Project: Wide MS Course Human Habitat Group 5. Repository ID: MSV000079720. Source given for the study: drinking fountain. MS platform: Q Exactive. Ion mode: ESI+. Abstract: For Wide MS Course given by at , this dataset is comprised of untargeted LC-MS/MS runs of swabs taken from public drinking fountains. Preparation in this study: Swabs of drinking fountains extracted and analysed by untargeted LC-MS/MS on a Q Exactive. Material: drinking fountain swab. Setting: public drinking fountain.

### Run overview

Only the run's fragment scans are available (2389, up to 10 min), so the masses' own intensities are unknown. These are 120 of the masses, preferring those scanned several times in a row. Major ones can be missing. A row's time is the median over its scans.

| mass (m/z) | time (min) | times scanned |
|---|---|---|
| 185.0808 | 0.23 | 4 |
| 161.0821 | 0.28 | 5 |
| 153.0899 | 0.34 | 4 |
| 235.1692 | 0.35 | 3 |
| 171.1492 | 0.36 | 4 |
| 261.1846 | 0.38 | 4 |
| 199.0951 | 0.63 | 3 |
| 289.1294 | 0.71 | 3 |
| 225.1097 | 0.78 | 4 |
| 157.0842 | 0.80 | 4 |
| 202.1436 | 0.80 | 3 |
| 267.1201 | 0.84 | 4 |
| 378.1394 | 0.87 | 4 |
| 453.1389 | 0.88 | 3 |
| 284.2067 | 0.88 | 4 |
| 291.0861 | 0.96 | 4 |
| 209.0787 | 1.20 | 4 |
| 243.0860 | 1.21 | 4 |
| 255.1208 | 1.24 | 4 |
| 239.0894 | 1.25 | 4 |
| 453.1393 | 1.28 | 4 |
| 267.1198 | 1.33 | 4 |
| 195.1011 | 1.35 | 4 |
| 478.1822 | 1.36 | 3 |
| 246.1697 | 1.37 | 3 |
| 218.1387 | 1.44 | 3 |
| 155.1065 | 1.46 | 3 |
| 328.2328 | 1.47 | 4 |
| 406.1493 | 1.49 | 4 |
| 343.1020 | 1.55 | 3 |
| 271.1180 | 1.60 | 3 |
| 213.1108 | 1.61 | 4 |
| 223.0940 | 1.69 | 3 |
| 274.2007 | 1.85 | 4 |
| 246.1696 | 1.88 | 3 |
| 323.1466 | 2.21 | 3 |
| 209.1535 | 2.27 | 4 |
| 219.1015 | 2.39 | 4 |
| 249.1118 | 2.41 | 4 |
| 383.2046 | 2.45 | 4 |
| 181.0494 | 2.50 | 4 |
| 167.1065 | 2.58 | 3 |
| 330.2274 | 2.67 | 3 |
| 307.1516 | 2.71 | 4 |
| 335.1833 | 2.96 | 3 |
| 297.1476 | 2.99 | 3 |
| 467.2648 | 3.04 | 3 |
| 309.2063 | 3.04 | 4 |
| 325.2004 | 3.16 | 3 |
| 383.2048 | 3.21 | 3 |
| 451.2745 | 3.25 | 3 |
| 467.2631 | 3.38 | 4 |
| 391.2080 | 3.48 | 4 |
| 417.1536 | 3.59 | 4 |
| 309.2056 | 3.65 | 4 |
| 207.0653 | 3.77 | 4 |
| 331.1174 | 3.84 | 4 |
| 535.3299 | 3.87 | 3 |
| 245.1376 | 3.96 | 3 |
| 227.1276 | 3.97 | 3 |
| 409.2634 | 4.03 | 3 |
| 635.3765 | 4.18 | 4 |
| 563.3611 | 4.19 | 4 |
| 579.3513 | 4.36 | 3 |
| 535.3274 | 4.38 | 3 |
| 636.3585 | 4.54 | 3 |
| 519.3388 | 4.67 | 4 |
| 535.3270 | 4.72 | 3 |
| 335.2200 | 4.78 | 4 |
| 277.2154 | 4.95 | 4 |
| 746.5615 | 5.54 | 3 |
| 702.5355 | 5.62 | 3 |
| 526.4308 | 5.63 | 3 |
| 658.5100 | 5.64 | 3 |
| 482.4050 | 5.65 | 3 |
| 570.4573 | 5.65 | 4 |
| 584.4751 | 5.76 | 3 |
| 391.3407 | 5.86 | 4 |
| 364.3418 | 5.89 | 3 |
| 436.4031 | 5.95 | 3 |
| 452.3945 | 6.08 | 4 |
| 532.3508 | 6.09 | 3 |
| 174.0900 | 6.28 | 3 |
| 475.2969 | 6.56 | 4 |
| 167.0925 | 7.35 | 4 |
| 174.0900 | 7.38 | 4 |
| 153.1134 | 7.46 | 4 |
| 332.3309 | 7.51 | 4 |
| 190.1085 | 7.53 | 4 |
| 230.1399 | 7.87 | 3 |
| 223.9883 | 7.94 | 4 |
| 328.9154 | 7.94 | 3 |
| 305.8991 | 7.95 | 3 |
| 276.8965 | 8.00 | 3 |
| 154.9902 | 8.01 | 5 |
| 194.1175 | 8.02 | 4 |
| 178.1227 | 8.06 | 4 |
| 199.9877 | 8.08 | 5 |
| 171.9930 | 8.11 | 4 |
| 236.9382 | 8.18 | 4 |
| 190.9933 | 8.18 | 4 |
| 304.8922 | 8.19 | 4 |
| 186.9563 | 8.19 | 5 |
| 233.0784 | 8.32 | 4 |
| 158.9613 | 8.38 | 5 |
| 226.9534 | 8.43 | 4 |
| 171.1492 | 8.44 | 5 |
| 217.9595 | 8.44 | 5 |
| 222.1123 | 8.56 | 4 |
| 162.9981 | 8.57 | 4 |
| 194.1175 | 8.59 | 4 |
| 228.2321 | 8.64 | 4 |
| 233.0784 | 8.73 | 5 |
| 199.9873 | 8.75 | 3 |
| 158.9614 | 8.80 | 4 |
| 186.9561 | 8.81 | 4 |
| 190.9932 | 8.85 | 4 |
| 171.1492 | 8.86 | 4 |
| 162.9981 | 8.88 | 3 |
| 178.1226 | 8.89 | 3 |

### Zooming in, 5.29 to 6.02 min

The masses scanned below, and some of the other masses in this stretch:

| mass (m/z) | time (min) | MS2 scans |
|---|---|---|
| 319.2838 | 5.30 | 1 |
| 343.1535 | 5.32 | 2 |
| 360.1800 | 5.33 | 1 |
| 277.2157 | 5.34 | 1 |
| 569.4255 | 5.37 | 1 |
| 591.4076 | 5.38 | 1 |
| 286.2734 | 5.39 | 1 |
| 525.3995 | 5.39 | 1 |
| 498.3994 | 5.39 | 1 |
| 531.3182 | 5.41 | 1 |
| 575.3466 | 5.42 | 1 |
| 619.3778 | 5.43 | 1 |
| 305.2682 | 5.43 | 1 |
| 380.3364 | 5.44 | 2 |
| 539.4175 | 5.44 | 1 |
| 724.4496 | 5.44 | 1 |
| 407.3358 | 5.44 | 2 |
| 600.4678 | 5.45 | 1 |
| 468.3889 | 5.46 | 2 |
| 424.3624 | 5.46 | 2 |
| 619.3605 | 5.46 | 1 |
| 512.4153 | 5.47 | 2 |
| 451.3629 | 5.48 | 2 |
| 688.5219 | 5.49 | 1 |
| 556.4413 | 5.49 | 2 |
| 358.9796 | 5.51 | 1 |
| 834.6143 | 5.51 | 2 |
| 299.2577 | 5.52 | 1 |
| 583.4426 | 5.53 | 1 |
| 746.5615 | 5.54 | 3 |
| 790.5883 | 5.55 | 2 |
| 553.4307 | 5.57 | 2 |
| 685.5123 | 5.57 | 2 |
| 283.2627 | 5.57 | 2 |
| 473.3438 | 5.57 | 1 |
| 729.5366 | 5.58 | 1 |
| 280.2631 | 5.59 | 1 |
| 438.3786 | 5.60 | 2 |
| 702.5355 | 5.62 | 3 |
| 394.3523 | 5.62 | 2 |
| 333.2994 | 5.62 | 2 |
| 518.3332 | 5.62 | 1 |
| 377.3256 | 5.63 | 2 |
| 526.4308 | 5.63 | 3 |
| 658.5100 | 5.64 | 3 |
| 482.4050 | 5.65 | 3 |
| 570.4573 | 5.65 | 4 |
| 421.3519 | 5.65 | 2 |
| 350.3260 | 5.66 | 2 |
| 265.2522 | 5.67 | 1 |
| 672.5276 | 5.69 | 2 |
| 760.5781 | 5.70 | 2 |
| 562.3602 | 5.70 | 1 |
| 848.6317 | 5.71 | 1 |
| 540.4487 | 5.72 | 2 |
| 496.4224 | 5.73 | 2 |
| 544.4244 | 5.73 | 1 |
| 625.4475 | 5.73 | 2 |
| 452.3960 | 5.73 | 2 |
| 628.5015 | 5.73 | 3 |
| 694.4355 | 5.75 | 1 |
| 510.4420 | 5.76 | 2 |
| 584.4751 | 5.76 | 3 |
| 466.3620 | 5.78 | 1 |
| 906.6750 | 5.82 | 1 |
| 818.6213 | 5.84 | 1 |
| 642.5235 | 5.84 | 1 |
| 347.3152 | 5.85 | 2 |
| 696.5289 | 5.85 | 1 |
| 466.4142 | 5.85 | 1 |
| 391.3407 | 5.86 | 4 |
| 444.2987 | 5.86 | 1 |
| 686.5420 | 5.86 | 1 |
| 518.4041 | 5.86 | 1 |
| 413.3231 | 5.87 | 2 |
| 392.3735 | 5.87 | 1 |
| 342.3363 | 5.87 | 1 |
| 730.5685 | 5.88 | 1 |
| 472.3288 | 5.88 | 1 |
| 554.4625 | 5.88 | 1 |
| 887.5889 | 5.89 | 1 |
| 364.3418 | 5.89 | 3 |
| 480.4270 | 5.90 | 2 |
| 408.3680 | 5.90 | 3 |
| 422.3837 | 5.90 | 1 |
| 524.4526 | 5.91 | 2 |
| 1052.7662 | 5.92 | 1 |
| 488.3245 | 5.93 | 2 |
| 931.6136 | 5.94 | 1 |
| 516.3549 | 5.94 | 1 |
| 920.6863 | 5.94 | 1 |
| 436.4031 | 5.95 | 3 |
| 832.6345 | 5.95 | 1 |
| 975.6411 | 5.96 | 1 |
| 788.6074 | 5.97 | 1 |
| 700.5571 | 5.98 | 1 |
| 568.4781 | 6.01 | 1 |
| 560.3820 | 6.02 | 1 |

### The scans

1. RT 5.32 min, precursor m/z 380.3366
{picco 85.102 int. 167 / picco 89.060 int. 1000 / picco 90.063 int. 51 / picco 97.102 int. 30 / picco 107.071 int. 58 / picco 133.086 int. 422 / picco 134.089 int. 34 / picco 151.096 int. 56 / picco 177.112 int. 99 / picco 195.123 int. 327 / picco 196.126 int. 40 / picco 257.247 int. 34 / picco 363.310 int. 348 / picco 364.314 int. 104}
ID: Likely 3,6,9,12-Tetraoxatetracosan-1-ol, CCCCCCCCCCCCOCCOCCOCCOCCO or a close isomer (C20H42O5, [M+NH4]+). Likely class: Organooxygen compounds.
Fragment ions: 85.102: C6H13+ | 107.071: C4H11O3+ | 151.096: C6H15O4+ | 195.123: C8H19O5+ | 363.310: C20H43O5+

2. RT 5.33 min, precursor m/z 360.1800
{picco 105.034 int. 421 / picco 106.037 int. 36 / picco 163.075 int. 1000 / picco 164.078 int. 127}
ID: [M+NH4]+ of C20H22O5; best candidate, uncertain: Di(propylene glycol) dibenzoate, CC(COCC(C)OC(=O)c1ccccc1)OC(=O)c1ccccc1. Likely class: Benzene and substituted derivatives.
Possible structures for C20H22O5 [M+NH4]+ (probability): Di(propylene glycol) dibenzoate, CC(COCC(C)OC(=O)c1ccccc1)OC(=O)c1ccccc1 0.53 | 2-(2-benzoyloxypropoxy)propyl benzoate, CC(COC(=O)c1ccccc1)OCC(C)OC(=O)c1ccccc1 0.14 | 2-(1-benzoyloxypropan-2-yloxy)propyl benzoate, CC(COC(=O)c1ccccc1)OC(C)COC(=O)c1ccccc1 0.06 | 3-(3-benzoyloxypropoxy)propyl benzoate, O=C(OCCCOCCCOC(=O)c1ccccc1)c1ccccc1 0.04 | something else 0.23
Fragment ions: 105.034: C7H5O+ | 163.075: C10H11O2+

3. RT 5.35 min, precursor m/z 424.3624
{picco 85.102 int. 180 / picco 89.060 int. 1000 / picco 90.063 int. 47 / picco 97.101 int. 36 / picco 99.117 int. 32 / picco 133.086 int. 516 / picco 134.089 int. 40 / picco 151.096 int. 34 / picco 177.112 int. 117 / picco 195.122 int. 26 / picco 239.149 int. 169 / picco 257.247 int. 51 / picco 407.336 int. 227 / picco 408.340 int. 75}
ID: Likely Laureth-5, CCCCCCCCCCCCOCCOCCOCCOCCOCCO or a close isomer (C22H46O6, [M+NH4]+).
Fragment ions: 85.102: C6H13+ | 239.149: C10H23O6+ | 407.336: C22H47O6+

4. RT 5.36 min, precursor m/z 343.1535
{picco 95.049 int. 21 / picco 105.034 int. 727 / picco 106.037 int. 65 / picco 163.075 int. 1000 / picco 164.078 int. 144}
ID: Appears at about the same time as scan 2, and the two masses fit one molecule, C20H22O5, as [M+NH4]+ there and [M+H]+ here. Likely Di(propylene glycol) dibenzoate, CC(COCC(C)OC(=O)c1ccccc1)OC(=O)c1ccccc1 or a close isomer (C20H22O5, [M+H]+).
Possible structures for C20H22O5 [M+H]+ (probability): Di(propylene glycol) dibenzoate, CC(COCC(C)OC(=O)c1ccccc1)OC(=O)c1ccccc1 0.31 | 2-(2-benzoyloxypropoxy)propyl benzoate, CC(COC(=O)c1ccccc1)OCC(C)OC(=O)c1ccccc1 0.11 | 3-(3-benzoyloxypropoxy)propyl benzoate, O=C(OCCCOCCCOC(=O)c1ccccc1)c1ccccc1 0.10 | 2-(1-benzoyloxypropan-2-yloxy)propyl benzoate, CC(COC(=O)c1ccccc1)OC(C)COC(=O)c1ccccc1 0.09 | something else 0.39
Fragment ions: 105.034: C7H5O+ | 163.075: C10H11O2+

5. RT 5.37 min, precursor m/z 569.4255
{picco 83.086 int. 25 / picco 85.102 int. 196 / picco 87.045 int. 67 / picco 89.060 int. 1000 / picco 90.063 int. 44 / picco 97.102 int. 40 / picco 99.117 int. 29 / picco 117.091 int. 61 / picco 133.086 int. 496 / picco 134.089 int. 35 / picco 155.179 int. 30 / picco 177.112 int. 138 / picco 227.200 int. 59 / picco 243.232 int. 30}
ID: [M+H]+ of C29H60O10; a weak lead is CCCCCCCCCCCOCCOCCOCCOCCOCCOCCOCCOCCOCCO or something close to it.
Fragment ions: 85.102: C6H13+ | 87.045: C4H7O2+ | 89.060: C4H9O2+ | 117.091: C6H13O2+ | 133.086: C6H13O3+ | 177.112: C8H17O4+ | 227.200: C14H27O2+

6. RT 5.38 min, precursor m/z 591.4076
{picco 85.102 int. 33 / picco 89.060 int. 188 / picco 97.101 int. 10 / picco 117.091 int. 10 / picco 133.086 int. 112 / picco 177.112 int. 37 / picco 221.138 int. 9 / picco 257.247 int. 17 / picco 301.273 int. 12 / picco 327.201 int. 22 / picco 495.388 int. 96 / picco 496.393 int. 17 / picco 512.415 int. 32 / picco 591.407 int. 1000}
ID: Appears at about the same time as scan 5, and the two masses fit one molecule, C29H60O10, as [M+H]+ there and [M+Na]+ here. [M+Na]+ of C29H60O10; a weak lead is CCCCCCCCCCCOCCOCCOCCOCCOCCOCCOCCOCCOCCO or something close to it. Likely class: Organooxygen compounds. Another ion of the same compound would help confirm this.
Fragment ions: 85.102: C6H13+ | 89.060: C4H9O2+ | 97.101: C7H13+ | 117.091: C6H13O2+ | 133.086: C6H13O3+ | 177.112: C8H17O4+ | 221.138: C10H21O5+ | 257.247: C16H33O2+ | 301.273: C18H37O3+ | 327.201: C14H31O8+ | 495.388: C26H55O8+ | 591.407: precursor

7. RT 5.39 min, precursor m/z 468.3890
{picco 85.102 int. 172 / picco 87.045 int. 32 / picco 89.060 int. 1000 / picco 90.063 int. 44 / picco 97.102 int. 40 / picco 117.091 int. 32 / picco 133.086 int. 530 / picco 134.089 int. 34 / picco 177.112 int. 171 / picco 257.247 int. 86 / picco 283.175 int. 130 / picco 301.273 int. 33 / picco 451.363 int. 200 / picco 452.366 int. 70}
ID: Ion C24H54NO7+, likely [M+NH4]+ of C24H50O7; structure open. Likely class: Organooxygen compounds.
Possible structures for C24H50O7 [M+NH4]+ (probability): Hexaethylene glycol monododecyl ether, CCCCCCCCCCCCOCCOCCOCCOCCOCCOCCO 0.38 | CCCCCCCCCCC(C)OCCOCCOCCOCCOCCOCCO (in silico) 0.05 | something else 0.57
Fragment ions: 85.102: C6H13+ | 257.247: C16H33O2+ | 283.175: C12H27O7+ | 451.363: C24H51O7+

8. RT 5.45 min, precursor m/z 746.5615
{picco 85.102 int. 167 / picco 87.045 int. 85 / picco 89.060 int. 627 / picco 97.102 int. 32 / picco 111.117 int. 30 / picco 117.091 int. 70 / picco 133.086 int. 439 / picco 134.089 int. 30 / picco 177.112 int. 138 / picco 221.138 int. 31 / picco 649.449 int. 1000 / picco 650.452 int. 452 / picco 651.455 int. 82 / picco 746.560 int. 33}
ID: Ion C37H80NO13+, likely [M+NH4]+ of C37H76O13; structure open. Much of the strong signal is not assigned to this ion.

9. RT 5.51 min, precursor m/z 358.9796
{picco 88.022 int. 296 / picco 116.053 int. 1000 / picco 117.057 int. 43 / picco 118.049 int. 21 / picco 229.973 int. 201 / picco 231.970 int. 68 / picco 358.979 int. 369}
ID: Likely aluminium adduct ion: AlC15H8O7S+.

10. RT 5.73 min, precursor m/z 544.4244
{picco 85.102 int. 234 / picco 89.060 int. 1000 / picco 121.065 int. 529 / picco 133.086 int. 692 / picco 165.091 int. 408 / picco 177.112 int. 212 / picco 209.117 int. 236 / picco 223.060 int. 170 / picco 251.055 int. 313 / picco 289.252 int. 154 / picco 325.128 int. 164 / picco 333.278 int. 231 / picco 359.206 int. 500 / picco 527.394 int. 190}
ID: Fragments with one fitting formula: 133.086 C6H13O3+, 121.065 C8H9O+, 89.060 C4H9O2+, 85.102 C6H13+. Formula: undetermined. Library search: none.

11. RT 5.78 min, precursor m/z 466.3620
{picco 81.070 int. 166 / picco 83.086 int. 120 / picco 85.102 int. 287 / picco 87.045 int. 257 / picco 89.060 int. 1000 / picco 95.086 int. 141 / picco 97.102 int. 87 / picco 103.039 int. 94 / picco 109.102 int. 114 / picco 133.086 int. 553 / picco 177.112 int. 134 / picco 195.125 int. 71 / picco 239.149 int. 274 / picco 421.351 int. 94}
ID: Fragments with one fitting formula: 133.086 C6H13O3+, 109.102 C8H13+, 103.039 C4H7O3+, 97.102 C7H13+, 95.086 C7H11+, 89.060 C4H9O2+, 87.045 C4H7O2+, 85.102 C6H13+, 83.086 C6H11+, 81.070 C6H9+. Formula: undetermined. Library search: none.

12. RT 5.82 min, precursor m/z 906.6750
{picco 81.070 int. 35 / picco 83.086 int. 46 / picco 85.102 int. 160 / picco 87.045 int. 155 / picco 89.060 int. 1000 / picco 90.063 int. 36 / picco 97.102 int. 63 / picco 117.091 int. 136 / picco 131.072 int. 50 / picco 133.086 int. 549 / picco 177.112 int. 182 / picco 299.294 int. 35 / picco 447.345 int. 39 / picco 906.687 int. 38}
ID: Ion C45H96NO16+, likely [M+NH4]+ of C45H92O16; structure open. A better scan would help confirm this.
Possible structures for C45H92O16 [M+NH4]+ (probability): CCCCCCCCCCCCCCCOCCOCCOCCOCCOCCOCCOCCOCCOCCOCCOCCOCCOCCOCCOCCO 0.18 | something else 0.82
Fragment ions: 83.086: C6H11+ | 85.102: C6H13+ | 87.045: C4H7O2+ | 89.060: C4H9O2+ | 97.102: C7H13+ | 117.091: C6H13O2+ | 133.086: C6H13O3+ | 177.112: C8H17O4+

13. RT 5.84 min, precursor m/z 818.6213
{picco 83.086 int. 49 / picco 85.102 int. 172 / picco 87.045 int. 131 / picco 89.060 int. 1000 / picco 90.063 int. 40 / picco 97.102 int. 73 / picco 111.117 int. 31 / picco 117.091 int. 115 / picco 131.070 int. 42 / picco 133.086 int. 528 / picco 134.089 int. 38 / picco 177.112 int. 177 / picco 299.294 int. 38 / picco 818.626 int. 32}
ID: Ion C41H88NO14+, likely [M+NH4]+ of C41H84O14; structure open.
Possible structures for C41H84O14 [M+NH4]+ (probability): CCCCCCCCCCCCCCCOCCOCCOCCOCCOCCOCCOCCOCCOCCOCCOCCOCCOCCO 0.50 | something else 0.50
Fragment ions: 83.086: C6H11+ | 85.102: C6H13+ | 87.045: C4H7O2+ | 89.060: C4H9O2+ | 97.102: C7H13+ | 117.091: C6H13O2+ | 131.070: C6H11O3+ | 133.086: C6H13O3+ | 177.112: C8H17O4+ | 818.626: precursor

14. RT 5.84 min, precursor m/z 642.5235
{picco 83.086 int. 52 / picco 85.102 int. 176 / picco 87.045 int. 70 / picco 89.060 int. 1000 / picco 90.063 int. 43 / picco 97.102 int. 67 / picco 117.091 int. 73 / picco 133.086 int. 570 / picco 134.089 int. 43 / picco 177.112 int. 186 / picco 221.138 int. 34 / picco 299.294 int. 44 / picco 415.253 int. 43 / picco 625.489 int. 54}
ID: Fragments with one fitting formula: 133.086 C6H13O3+, 117.091 C6H13O2+, 97.102 C7H13+, 89.060 C4H9O2+, 87.045 C4H7O2+, 85.102 C6H13+, 83.086 C6H11+. Formula: undetermined. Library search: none.

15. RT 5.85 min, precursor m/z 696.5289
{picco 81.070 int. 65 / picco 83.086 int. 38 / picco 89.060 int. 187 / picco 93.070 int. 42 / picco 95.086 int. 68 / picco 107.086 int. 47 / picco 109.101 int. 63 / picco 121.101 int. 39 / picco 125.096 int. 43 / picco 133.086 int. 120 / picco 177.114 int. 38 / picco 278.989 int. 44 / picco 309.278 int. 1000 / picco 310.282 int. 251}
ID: [M+NH4]+ of C36H70O11; a weak lead is CCCCCCCCC=CCCCCCCCC(=O)OCCOCCOCCOCCOCCOCCOCCOCCOCCO or something close to it. Likely class: Fatty Acyls.
Fragment ions: 81.070: C6H9+ | 89.060: C4H9O2+ | 93.070: C7H9+ | 95.086: C7H11+ | 107.086: C8H11+ | 109.101: C8H13+ | 133.086: C6H13O3+ | 309.278: C20H37O2+

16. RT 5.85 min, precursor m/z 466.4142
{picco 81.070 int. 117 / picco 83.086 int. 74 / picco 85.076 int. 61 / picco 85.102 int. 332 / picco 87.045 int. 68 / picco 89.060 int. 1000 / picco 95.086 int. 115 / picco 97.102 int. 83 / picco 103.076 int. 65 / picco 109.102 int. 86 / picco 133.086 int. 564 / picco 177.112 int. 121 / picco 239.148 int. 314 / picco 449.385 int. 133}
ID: Fragments with one fitting formula: 133.086 C6H13O3+, 109.102 C8H13+, 103.076 C5H11O2+, 97.102 C7H13+, 95.086 C7H11+, 89.060 C4H9O2+, 87.045 C4H7O2+, 85.102 C6H13+, 85.076 C4H9N2+, 83.086 C6H11+, 81.070 C6H9+. Formula: undetermined. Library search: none.

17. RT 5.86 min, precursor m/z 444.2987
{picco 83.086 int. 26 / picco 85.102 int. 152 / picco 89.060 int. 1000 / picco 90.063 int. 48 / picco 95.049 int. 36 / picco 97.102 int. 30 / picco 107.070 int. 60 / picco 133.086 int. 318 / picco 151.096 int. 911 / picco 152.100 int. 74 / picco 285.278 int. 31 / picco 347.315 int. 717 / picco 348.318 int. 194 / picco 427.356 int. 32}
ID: Likely 2-[2-(2-tetradecoxyethoxy)ethoxy]ethyl hydrogen sulfate, CCCCCCCCCCCCCCOCCOCCOCCOS(=O)(=O)O or a close isomer (C20H42O7S, [M+NH4]+). Likely class: Organic sulfuric acids and derivatives.
Fragment ions: 85.102: C6H13+ | 89.060: C4H9O2+ | 107.070: C4H11O3+ | 133.086: C6H13O3+ | 151.096: C6H15O4+ | 347.315: C20H43O4+

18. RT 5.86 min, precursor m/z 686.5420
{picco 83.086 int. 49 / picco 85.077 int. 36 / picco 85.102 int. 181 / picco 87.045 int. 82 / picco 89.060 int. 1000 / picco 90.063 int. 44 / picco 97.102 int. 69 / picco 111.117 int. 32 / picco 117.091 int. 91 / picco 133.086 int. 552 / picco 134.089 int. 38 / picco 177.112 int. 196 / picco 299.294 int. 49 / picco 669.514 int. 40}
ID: [M+NH4]+ of C35H72O11; a weak lead is CCCCCCCCCCCCCCCOCCOCCOCCOCCOCCOCCOCCOCCOCCOCCO or something close to it. Likely class: Organooxygen compounds.
Possible structures for C35H72O11 [M+NH4]+ (probability): CCCCCCCCCCCCCCCOCCOCCOCCOCCOCCOCCOCCOCCOCCOCCO 0.40 | something else 0.60
Fragment ions: 83.086: C6H11+ | 85.102: C6H13+ | 87.045: C4H7O2+ | 89.060: C4H9O2+ | 97.102: C7H13+ | 117.091: C6H13O2+ | 133.086: C6H13O3+ | 177.112: C8H17O4+ | 299.294: C19H39O2+ | 669.514: C35H73O11+

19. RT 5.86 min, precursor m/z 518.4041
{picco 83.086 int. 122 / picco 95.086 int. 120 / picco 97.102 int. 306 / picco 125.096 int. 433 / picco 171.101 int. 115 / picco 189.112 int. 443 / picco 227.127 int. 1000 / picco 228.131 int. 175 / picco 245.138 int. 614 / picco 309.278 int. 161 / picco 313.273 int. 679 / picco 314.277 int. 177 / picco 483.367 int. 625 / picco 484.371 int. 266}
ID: Ion formula probably C28H56NO7+.
Fragment ions: 83.086: C6H11+ | 95.086: C7H11+ | 97.102: C7H13+ | 171.101: C9H15O3+ | 189.112: C9H17O4+ | 227.127: C12H19O4+ | 245.138: C12H21O5+ | 309.278: C20H37O2+ | 313.273: C19H37O3+ | 483.367: C28H51O6+

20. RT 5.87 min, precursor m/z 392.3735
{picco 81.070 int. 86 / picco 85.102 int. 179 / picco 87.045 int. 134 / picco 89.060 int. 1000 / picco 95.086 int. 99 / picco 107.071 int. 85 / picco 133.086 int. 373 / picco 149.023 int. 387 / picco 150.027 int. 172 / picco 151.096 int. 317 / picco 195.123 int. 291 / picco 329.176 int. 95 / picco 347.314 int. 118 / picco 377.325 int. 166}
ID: Ion formula probably C22H50NO4+.
Possible structures for C22H46O4 [M+NH4]+ (probability): 2-[2-(2-hexadecoxyethoxy)ethoxy]ethanol, CCCCCCCCCCCCCCCCOCCOCCOCCO 0.41 | something else 0.59
Fragment ions: 81.070: C6H9+ | 85.102: C6H13+ | 87.045: C4H7O2+ | 95.086: C7H11+ | 107.071: C4H11O3+ | 151.096: C6H15O4+ | 347.314: C20H43O4+

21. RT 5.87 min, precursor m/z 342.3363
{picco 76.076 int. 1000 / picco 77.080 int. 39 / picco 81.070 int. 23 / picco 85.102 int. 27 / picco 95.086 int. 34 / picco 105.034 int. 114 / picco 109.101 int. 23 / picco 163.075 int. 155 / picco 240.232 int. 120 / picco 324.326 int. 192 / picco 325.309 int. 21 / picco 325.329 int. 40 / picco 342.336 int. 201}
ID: [M+H]+ of C21H43NO2; a weak lead is N-(2-hydroxypropyl)octadecanamide, CCCCCCCCCCCCCCCCCC(=O)NCC(C)O or something close to it. Likely class: Fatty Acyls.
Fragment ions: 76.076: C3H10NO+ | 240.232: C15H30NO+ | 324.326: C21H42NO+ | 342.336: precursor

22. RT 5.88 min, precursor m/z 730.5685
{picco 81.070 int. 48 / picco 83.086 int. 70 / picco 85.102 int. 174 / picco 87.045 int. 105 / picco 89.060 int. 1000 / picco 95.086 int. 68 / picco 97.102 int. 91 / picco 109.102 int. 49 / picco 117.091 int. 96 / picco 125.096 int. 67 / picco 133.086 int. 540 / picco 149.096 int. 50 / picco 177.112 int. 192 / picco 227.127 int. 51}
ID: [M+NH4]+ of C37H76O12; a weak lead is CCCCCCCCCCCCCCCOCCOCCOCCOCCOCCOCCOCCOCCOCCOCCOCCO or something close to it. Likely class: Organooxygen compounds.
Possible structures for C37H76O12 [M+NH4]+ (probability): CCCCCCCCCCCCCCCOCCOCCOCCOCCOCCOCCOCCOCCOCCOCCOCCO 0.41 | something else 0.59
Fragment ions: 81.070: C6H9+ | 83.086: C6H11+ | 85.102: C6H13+ | 87.045: C4H7O2+ | 89.060: C4H9O2+ | 95.086: C7H11+ | 97.102: C7H13+ | 109.102: C8H13+ | 117.091: C6H13O2+ | 133.086: C6H13O3+ | 149.096: C10H13O+ | 177.112: C8H17O4+ | 227.127: C12H19O4+

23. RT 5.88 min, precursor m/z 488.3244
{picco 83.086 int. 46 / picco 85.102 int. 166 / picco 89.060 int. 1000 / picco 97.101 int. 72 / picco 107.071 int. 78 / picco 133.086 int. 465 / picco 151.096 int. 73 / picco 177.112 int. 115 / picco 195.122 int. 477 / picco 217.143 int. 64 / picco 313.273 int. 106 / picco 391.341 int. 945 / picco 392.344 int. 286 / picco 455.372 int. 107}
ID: Likely CCCCCCCCCCCCCCOCCOCCOCCOCCOS(=O)(=O)O or a close isomer (C22H46O8S, [M+NH4]+). Likely class: Organic sulfuric acids and derivatives.
Fragment ions: 83.086: C6H11+ | 85.102: C6H13+ | 89.060: C4H9O2+ | 97.101: C7H13+ | 107.071: C4H11O3+ | 133.086: C6H13O3+ | 151.096: C6H15O4+ | 177.112: C8H17O4+ | 195.122: C8H19O5+ | 217.143: C11H21O4+ | 313.273: C19H37O3+ | 391.341: C22H47O5+

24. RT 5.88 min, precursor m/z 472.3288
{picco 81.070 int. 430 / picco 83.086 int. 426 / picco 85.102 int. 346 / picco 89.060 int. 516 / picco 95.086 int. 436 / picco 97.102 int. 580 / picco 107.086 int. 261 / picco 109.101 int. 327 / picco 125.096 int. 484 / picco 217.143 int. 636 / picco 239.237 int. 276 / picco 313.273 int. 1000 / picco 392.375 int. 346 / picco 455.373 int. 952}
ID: Fragments with one fitting formula: 109.101 C8H13+, 107.086 C8H11+, 97.102 C7H13+, 95.086 C7H11+, 89.060 C4H9O2+, 85.102 C6H13+, 83.086 C6H11+, 81.070 C6H9+. Formula: undetermined. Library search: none.

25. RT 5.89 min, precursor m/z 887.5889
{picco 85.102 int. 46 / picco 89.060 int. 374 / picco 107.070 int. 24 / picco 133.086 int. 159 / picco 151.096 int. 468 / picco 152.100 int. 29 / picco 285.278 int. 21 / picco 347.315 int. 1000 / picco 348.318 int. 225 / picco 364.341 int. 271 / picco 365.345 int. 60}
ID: Fragments with one fitting formula: 133.086 C6H13O3+, 89.060 C4H9O2+. Formula: undetermined. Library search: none.

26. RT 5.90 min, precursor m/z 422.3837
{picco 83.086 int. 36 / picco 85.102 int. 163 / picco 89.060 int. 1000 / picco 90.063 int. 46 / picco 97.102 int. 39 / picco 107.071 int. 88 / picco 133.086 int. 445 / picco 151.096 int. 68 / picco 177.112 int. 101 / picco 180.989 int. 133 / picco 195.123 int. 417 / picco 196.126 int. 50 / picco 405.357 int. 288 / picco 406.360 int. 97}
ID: [M+NH4]+ of C23H48O5; a weak lead is 2-[2-[2-(2-pentadecoxyethoxy)ethoxy]ethoxy]ethanol, CCCCCCCCCCCCCCCOCCOCCOCCOCCO or something close to it. Likely class: Organooxygen compounds.
Fragment ions: 85.102: C6H13+ | 107.071: C4H11O3+ | 151.096: C6H15O4+ | 195.123: C8H19O5+ | 405.357: C23H49O5+

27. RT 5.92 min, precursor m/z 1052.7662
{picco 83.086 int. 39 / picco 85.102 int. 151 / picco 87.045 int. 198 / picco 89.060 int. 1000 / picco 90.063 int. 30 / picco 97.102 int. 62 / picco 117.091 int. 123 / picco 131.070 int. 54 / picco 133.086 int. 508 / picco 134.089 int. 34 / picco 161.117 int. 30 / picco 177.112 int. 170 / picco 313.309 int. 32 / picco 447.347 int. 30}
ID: [M+NH4]+ of C52H106O19; a weak lead is CCCCCCCCCCCCCCCCOCCOCCOCCOCCOCCOCCOCCOCCOCCOCCOCCOCCOCCOCCOCCOCCOCCOCCO or something close to it.
Fragment ions: 85.102: C6H13+ | 87.045: C4H7O2+ | 89.060: C4H9O2+ | 97.102: C7H13+ | 117.091: C6H13O2+ | 131.070: C6H11O3+ | 133.086: C6H13O3+ | 177.112: C8H17O4+

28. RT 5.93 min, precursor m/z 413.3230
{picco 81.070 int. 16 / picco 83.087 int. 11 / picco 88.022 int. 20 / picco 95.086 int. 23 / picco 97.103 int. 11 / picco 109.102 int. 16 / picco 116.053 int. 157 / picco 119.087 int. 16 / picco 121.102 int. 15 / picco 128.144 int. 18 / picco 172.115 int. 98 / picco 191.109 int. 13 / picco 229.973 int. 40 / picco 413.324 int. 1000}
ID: The ion is C22H46NaO5+. Another ion of the same compound would help confirm this.

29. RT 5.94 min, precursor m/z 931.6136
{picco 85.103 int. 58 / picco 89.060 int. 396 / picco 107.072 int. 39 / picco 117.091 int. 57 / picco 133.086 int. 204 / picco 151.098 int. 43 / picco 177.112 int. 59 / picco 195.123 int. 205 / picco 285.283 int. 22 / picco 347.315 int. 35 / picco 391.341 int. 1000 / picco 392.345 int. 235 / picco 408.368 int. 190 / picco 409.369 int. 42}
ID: Fragments with one fitting formula: 133.086 C6H13O3+, 117.091 C6H13O2+, 89.060 C4H9O2+. Formula: undetermined. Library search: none.

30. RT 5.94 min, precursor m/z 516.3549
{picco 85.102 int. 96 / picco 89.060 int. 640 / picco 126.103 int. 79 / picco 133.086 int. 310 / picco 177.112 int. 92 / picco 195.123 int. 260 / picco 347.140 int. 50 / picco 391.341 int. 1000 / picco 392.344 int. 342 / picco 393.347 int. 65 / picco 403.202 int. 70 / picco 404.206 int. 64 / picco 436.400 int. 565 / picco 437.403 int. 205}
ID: Ion formula probably C24H54NO8S+. This spectrum alone may not be enough to confirm it.
Fragment ions: 85.102: C6H13+ | 89.060: C4H9O2+ | 133.086: C6H13O3+ | 177.112: C8H17O4+ | 195.123: C8H19O5+ | 391.341: C22H47O5+

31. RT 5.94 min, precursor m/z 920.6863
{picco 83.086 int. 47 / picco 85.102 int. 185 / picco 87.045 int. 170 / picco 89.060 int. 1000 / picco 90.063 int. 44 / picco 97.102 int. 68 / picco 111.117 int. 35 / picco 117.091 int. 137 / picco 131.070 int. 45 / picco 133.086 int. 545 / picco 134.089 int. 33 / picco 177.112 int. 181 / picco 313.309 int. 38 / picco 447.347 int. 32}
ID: [M+NH4]+ of C46H94O16; a weak lead is CCCCCCCCCCCCCCCCOCCOCCOCCOCCOCCOCCOCCOCCOCCOCCOCCOCCOCCOCCOCCO or something close to it. Likely class: Organooxygen compounds.
Possible structures for C46H94O16 [M+NH4]+ (probability): CCCCCCCCCCCCCCCCOCCOCCOCCOCCOCCOCCOCCOCCOCCOCCOCCOCCOCCOCCOCCO 0.37 | something else 0.63
Fragment ions: 83.086: C6H11+ | 85.102: C6H13+ | 87.045: C4H7O2+ | 89.060: C4H9O2+ | 97.102: C7H13+ | 117.091: C6H13O2+ | 131.070: C6H11O3+ | 133.086: C6H13O3+ | 177.112: C8H17O4+

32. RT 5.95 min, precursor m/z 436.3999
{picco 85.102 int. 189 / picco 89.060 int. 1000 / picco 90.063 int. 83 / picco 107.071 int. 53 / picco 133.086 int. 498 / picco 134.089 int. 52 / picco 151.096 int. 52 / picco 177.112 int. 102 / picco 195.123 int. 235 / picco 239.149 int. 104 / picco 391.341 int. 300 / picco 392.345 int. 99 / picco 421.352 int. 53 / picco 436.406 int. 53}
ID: [M+NH4]+ of C24H50O5; a weak lead is 2-[2-[2-(2-hexadecoxyethoxy)ethoxy]ethoxy]ethanol, CCCCCCCCCCCCCCCCOCCOCCOCCOCCO or something close to it.
Fragment ions: 85.102: C6H13+ | 107.071: C4H11O3+ | 151.096: C6H15O4+ | 195.123: C8H19O5+ | 391.341: C22H47O5+

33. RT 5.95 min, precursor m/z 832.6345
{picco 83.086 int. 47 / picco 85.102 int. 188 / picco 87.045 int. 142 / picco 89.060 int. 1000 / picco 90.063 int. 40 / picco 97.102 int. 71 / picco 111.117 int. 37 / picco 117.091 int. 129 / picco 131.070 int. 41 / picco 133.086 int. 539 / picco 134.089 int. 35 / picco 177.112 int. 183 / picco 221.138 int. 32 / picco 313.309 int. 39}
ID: [M+NH4]+ of C42H86O14; a weak lead is CCCCCCCCCCCCCCCCOCCOCCOCCOCCOCCOCCOCCOCCOCCOCCOCCOCCOCCO or something close to it. Likely class: Organooxygen compounds.
Fragment ions: 83.086: C6H11+ | 85.102: C6H13+ | 87.045: C4H7O2+ | 89.060: C4H9O2+ | 97.102: C7H13+ | 117.091: C6H13O2+ | 131.070: C6H11O3+ | 133.086: C6H13O3+ | 177.112: C8H17O4+

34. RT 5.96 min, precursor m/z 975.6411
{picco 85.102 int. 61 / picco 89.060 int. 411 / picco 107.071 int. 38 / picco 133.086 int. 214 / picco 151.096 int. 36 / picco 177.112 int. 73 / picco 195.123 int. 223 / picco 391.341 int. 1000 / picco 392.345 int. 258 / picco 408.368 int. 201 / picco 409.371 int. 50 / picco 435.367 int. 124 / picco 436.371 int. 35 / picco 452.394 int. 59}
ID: Fragments with one fitting formula: 133.086 C6H13O3+, 89.060 C4H9O2+, 85.102 C6H13+. Formula: undetermined. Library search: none.

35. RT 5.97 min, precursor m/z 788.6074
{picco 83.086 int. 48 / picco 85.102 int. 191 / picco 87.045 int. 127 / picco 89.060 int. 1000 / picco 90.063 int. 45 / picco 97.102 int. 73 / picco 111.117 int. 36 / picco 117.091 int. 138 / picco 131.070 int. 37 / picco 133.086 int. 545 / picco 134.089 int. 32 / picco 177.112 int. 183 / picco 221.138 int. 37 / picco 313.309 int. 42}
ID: [M+NH4]+ of C40H82O13; a weak lead is CCCCCCCCCCCCCCCCOCCOCCOCCOCCOCCOCCOCCOCCOCCOCCOCCOCCO or something close to it. Likely class: Organooxygen compounds.
Possible structures for C40H82O13 [M+NH4]+ (probability): CCCCCCCCCCCCCCCCOCCOCCOCCOCCOCCOCCOCCOCCOCCOCCOCCOCCO 0.38 | CCCCCCCCC(CCCCCC)COCCOCCOCCOCCOCCOCCOCCOCCOCCOCCOCCOCCO 0.05 | CCCCCCCCCCCCC(CC)COCCOCCOCCOCCOCCOCCOCCOCCOCCOCCOCCOCCO 0.04 | something else 0.53
Fragment ions: 83.086: C6H11+ | 85.102: C6H13+ | 87.045: C4H7O2+ | 89.060: C4H9O2+ | 97.102: C7H13+ | 117.091: C6H13O2+ | 133.086: C6H13O3+ | 177.112: C8H17O4+ | 313.309: C20H41O2+

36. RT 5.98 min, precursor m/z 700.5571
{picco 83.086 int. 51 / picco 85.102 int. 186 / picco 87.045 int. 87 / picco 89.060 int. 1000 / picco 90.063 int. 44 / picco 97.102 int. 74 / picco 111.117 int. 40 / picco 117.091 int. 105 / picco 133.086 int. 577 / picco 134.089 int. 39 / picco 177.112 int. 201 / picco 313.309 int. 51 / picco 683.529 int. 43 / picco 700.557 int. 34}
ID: [M+NH4]+ of C36H74O11; a weak lead is CCCCCCCCCCCCCCCCOCCOCCOCCOCCOCCOCCOCCOCCOCCOCCO or something close to it. Likely class: Organooxygen compounds.
Fragment ions: 83.086: C6H11+ | 85.102: C6H13+ | 87.045: C4H7O2+ | 89.060: C4H9O2+ | 97.102: C7H13+ | 111.117: C8H15+ | 117.091: C6H13O2+ | 133.086: C6H13O3+ | 177.112: C8H17O4+ | 313.309: C20H41O2+ | 683.529: C36H75O11+ | 700.557: precursor

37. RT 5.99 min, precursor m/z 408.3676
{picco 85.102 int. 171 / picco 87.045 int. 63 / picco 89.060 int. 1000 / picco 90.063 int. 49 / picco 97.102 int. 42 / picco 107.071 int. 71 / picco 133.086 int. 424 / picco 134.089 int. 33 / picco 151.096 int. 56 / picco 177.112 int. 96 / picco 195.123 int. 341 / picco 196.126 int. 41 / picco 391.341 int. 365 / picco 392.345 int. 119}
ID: [M+NH4]+ of C22H46O5; a weak lead is 2-[2-[2-(2-tetradecoxyethoxy)ethoxy]ethoxy]ethanol, CCCCCCCCCCCCCCOCCOCCOCCOCCO or something close to it. Likely class: Organooxygen compounds.
Fragment ions: 85.102: C6H13+ | 87.045: C4H7O2+ | 97.102: C7H13+ | 107.071: C4H11O3+ | 151.096: C6H15O4+ | 195.123: C8H19O5+ | 391.341: C22H47O5+

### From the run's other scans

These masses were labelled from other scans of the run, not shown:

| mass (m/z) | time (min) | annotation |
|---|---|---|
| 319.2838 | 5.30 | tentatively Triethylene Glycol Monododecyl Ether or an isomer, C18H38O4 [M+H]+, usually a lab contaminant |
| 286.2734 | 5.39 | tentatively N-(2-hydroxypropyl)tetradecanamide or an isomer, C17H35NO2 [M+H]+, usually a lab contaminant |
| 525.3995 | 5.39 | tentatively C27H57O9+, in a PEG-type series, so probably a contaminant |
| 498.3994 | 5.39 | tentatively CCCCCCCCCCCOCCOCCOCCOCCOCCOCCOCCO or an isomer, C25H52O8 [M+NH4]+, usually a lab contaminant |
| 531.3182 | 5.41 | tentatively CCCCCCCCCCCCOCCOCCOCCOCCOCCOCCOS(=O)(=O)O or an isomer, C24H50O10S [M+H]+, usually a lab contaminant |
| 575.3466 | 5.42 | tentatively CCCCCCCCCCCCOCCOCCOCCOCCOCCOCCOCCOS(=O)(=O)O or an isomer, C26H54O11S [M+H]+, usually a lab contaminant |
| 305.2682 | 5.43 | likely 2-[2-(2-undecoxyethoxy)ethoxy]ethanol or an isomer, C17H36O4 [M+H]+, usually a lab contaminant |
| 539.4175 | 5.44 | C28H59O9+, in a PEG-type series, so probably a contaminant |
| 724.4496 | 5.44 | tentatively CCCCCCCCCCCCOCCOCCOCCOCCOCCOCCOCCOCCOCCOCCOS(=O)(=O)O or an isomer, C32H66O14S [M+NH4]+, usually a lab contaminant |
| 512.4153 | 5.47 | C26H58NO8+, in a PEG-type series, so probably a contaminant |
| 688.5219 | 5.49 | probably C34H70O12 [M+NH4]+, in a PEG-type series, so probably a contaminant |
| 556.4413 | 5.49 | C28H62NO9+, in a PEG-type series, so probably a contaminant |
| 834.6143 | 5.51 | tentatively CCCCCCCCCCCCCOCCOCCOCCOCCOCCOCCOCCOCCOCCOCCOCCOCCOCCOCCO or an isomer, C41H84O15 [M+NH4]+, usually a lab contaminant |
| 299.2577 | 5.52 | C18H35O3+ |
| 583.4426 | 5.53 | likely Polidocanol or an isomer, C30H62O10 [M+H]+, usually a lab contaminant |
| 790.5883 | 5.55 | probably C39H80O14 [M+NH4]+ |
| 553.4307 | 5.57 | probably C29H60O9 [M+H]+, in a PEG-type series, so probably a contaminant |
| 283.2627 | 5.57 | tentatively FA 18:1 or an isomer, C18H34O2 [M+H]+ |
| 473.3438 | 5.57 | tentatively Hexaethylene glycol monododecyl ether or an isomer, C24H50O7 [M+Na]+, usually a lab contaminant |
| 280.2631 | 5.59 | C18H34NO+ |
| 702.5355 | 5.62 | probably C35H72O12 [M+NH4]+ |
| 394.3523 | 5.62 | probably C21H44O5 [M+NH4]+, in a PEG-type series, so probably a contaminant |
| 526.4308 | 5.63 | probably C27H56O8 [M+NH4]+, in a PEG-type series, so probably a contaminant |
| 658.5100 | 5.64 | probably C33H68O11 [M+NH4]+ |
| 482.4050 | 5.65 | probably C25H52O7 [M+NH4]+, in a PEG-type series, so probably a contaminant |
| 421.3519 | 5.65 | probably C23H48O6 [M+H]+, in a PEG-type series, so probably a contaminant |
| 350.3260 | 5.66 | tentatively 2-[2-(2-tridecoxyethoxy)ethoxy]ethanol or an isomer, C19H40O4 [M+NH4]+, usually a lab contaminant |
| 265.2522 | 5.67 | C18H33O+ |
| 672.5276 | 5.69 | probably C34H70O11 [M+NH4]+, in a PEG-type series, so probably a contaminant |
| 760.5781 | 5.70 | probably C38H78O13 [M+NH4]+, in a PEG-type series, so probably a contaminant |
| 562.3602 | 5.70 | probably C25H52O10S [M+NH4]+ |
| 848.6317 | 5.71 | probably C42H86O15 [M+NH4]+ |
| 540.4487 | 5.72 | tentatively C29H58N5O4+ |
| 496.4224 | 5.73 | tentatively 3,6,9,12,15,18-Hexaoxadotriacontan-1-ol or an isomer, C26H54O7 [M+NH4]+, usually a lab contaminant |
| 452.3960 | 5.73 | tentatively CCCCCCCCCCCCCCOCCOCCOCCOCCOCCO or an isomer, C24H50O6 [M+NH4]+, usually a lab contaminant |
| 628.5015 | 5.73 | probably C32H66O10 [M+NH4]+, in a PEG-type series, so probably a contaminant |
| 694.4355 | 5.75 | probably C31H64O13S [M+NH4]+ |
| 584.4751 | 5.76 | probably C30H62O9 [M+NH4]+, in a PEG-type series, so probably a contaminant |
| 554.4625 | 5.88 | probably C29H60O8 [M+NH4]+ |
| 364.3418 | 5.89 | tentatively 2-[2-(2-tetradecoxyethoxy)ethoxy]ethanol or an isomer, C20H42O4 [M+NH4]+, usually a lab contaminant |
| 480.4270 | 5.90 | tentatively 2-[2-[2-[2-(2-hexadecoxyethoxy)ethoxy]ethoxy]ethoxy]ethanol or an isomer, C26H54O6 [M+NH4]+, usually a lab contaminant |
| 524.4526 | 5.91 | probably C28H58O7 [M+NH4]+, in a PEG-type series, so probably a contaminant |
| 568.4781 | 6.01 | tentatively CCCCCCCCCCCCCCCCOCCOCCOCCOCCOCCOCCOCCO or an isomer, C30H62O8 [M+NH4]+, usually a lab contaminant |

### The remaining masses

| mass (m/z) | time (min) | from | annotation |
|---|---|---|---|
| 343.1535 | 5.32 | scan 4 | likely Di(propylene glycol) dibenzoate or an isomer, C20H22O5 [M+H]+, usually a lab contaminant |
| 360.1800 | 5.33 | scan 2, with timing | probably [M+NH4]+ of the molecule that gives 343.1535 (likely Di(propylene glycol) dibenzoate or an isomer), usually a lab contaminant |
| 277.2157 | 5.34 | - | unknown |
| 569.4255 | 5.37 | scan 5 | tentatively CCCCCCCCCCCOCCOCCOCCOCCOCCOCCOCCOCCOCCO or an isomer, C29H60O10 [M+H]+, usually a lab contaminant |
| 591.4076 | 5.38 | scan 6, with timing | probably [M+Na]+ of the molecule that gives 569.4255 (tentatively CCCCCCCCCCCOCCOCCOCCOCCOCCOCCOCCOCCOCCO or an isomer), usually a lab contaminant |
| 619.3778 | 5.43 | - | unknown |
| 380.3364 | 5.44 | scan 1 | likely 3,6,9,12-Tetraoxatetracosan-1-ol or an isomer, C20H42O5 [M+NH4]+, usually a lab contaminant |
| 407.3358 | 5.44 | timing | probably [M+H]+ of the molecule that gives 424.3624 (likely Laureth-5 or an isomer), usually a lab contaminant |
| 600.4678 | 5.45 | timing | probably [M+NH4]+ of the molecule that gives 583.4426 (likely Polidocanol or an isomer), usually a lab contaminant |
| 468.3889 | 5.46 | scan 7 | probably C24H50O7 [M+NH4]+, in a PEG-type series, so probably a contaminant |
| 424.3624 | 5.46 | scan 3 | likely Laureth-5 or an isomer, C22H46O6 [M+NH4]+, usually a lab contaminant |
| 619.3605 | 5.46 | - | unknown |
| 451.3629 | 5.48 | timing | probably [M+H]+ of the molecule that gives 468.3889 (C24H50O7), in a PEG-type series, so probably a contaminant |
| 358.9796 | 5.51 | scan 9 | probably an aluminium adduct ion |
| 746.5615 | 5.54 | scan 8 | probably C37H76O13 [M+NH4]+ (the spectrum may be mixed) |
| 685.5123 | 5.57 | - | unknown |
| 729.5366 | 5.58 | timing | probably [M+H]+ of the molecule that gives 746.5615 (C37H76O13) |
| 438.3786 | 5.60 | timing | probably [M+NH4]+ of the molecule that gives 421.3519 (C23H48O6), in a PEG-type series, so probably a contaminant |
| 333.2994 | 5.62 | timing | probably [M+H]+ of the molecule that gives 350.3260 (tentatively 2-[2-(2-tridecoxyethoxy)ethoxy]ethanol or an isomer), usually a lab contaminant |
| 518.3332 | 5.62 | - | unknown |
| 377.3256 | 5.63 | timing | probably [M+H]+ of the molecule that gives 394.3523 (C21H44O5), in a PEG-type series, so probably a contaminant |
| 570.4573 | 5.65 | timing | probably [M+NH4]+ of the molecule that gives 553.4307 (C29H60O9), in a PEG-type series, so probably a contaminant |
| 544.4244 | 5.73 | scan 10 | unknown |
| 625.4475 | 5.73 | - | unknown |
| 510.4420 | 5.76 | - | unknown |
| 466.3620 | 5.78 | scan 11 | unknown |
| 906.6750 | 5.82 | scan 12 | probably C45H92O16 [M+NH4]+ |
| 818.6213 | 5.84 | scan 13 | probably C41H84O14 [M+NH4]+ |
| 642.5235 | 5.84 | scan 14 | unknown |
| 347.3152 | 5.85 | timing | probably [M+H]+ of the molecule that gives 364.3418 (tentatively 2-[2-(2-tetradecoxyethoxy)ethoxy]ethanol or an isomer), usually a lab contaminant |
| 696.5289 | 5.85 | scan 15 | tentatively CCCCCCCCC=CCCCCCCCC(=O)OCCOCCOCCOCCOCCOCCOCCOCCOCCO or an isomer, C36H70O11 [M+NH4]+, usually a lab contaminant |
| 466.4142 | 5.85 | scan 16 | unknown |
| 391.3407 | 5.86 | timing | probably [M+H]+ of the molecule that gives 408.3680 (C22H46O5), usually a lab contaminant |
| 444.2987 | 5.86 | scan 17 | likely 2-[2-(2-tetradecoxyethoxy)ethoxy]ethyl hydrogen sulfate or an isomer, C20H42O7S [M+NH4]+, usually a lab contaminant |
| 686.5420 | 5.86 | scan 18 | tentatively CCCCCCCCCCCCCCCOCCOCCOCCOCCOCCOCCOCCOCCOCCOCCO or an isomer, C35H72O11 [M+NH4]+, usually a lab contaminant |
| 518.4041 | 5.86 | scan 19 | tentatively C28H56NO7+ |
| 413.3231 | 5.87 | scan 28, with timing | probably [M+Na]+ of the molecule that gives 408.3680 (C22H46O5), usually a lab contaminant |
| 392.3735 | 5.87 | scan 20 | tentatively C22H50NO4+ |
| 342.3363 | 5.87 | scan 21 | tentatively N-(2-hydroxypropyl)octadecanamide or an isomer, C21H43NO2 [M+H]+ |
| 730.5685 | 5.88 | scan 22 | tentatively CCCCCCCCCCCCCCCOCCOCCOCCOCCOCCOCCOCCOCCOCCOCCOCCO or an isomer, C37H76O12 [M+NH4]+, usually a lab contaminant |
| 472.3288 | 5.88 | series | likely a PEG-type polymer or detergent, one of a series 44.026 Da apart in neutral mass |
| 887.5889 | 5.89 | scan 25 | unknown |
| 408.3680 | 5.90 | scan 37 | tentatively 2-[2-[2-(2-tetradecoxyethoxy)ethoxy]ethoxy]ethanol or an isomer, C22H46O5 [M+NH4]+, usually a lab contaminant |
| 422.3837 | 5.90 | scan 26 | tentatively 2-[2-[2-(2-pentadecoxyethoxy)ethoxy]ethoxy]ethanol or an isomer, C23H48O5 [M+NH4]+, usually a lab contaminant |
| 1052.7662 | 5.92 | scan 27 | tentatively CCCCCCCCCCCCCCCCOCCOCCOCCOCCOCCOCCOCCOCCOCCOCCOCCOCCOCCOCCOCCOCCOCCOCCO or an isomer, C52H106O19 [M+NH4]+, usually a lab contaminant |
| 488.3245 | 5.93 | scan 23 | likely CCCCCCCCCCCCCCOCCOCCOCCOCCOS(=O)(=O)O or an isomer, C22H46O8S [M+NH4]+, usually a lab contaminant |
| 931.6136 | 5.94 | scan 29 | unknown |
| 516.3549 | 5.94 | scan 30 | tentatively C24H54NO8S+, in a PEG-type series, so probably a contaminant |
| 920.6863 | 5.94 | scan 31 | tentatively CCCCCCCCCCCCCCCCOCCOCCOCCOCCOCCOCCOCCOCCOCCOCCOCCOCCOCCOCCOCCO or an isomer, C46H94O16 [M+NH4]+, usually a lab contaminant |
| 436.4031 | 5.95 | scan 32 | tentatively 2-[2-[2-(2-hexadecoxyethoxy)ethoxy]ethoxy]ethanol or an isomer, C24H50O5 [M+NH4]+, usually a lab contaminant |
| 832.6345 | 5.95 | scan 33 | tentatively CCCCCCCCCCCCCCCCOCCOCCOCCOCCOCCOCCOCCOCCOCCOCCOCCOCCOCCO or an isomer, C42H86O14 [M+NH4]+, usually a lab contaminant |
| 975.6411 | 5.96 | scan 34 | unknown |
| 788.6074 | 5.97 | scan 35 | tentatively CCCCCCCCCCCCCCCCOCCOCCOCCOCCOCCOCCOCCOCCOCCOCCOCCOCCO or an isomer, C40H82O13 [M+NH4]+, usually a lab contaminant |
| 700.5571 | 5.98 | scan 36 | tentatively CCCCCCCCCCCCCCCCOCCOCCOCCOCCOCCOCCOCCOCCOCCOCCO or an isomer, C36H74O11 [M+NH4]+, usually a lab contaminant |
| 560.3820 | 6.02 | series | likely a PEG-type polymer or detergent, one of a series 44.026 Da apart in neutral mass |

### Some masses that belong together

- At 5.32 min, 2 masses probably come from one molecule, likely Di(propylene glycol) dibenzoate or an isomer (C20H22O5), usually a lab contaminant: 343.1535 [M+H]+ and 360.1800 [M+NH4]+.
- At 5.37 min, 2 masses probably come from one molecule, tentatively CCCCCCCCCCCOCCOCCOCCOCCOCCOCCOCCOCCOCCO or an isomer (C29H60O10), usually a lab contaminant: 569.4255 [M+H]+ and 591.4076 [M+Na]+.
- At 5.46 min, 2 masses probably come from one molecule, C24H50O7, in a PEG-type series, so probably a contaminant: 468.3889 [M+NH4]+ and 451.3629 [M+H]+.
- At 5.46 min, 2 masses probably come from one molecule, likely Laureth-5 or an isomer (C22H46O6), usually a lab contaminant: 424.3624 [M+NH4]+ and 407.3358 [M+H]+.
- At 5.53 min, 2 masses probably come from one molecule, likely Polidocanol or an isomer (C30H62O10), usually a lab contaminant: 583.4426 [M+H]+ and 600.4678 [M+NH4]+.
- At 5.54 min, 2 masses probably come from one molecule, C37H76O13: 746.5615 [M+NH4]+ and 729.5366 [M+H]+.
- At 5.57 min, 2 masses probably come from one molecule, C29H60O9, in a PEG-type series, so probably a contaminant: 553.4307 [M+H]+ and 570.4573 [M+NH4]+.
- At 5.62 min, 2 masses probably come from one molecule, C21H44O5, in a PEG-type series, so probably a contaminant: 394.3523 [M+NH4]+ and 377.3256 [M+H]+.
- At 5.65 min, 2 masses probably come from one molecule, C23H48O6, in a PEG-type series, so probably a contaminant: 421.3519 [M+H]+ and 438.3786 [M+NH4]+.
- At 5.66 min, 2 masses probably come from one molecule, tentatively 2-[2-(2-tridecoxyethoxy)ethoxy]ethanol or an isomer (C19H40O4), usually a lab contaminant: 350.3260 [M+NH4]+ and 333.2994 [M+H]+.
- At 5.89 min, 2 masses probably come from one molecule, tentatively 2-[2-(2-tetradecoxyethoxy)ethoxy]ethanol or an isomer (C20H42O4), usually a lab contaminant: 364.3418 [M+NH4]+ and 347.3152 [M+H]+.
- At 5.90 min, 3 masses probably come from one molecule, tentatively 2-[2-[2-(2-tetradecoxyethoxy)ethoxy]ethoxy]ethanol or an isomer (C22H46O5), usually a lab contaminant: 408.3680 [M+NH4]+, 391.3407 [M+H]+ and 413.3231 [M+Na]+.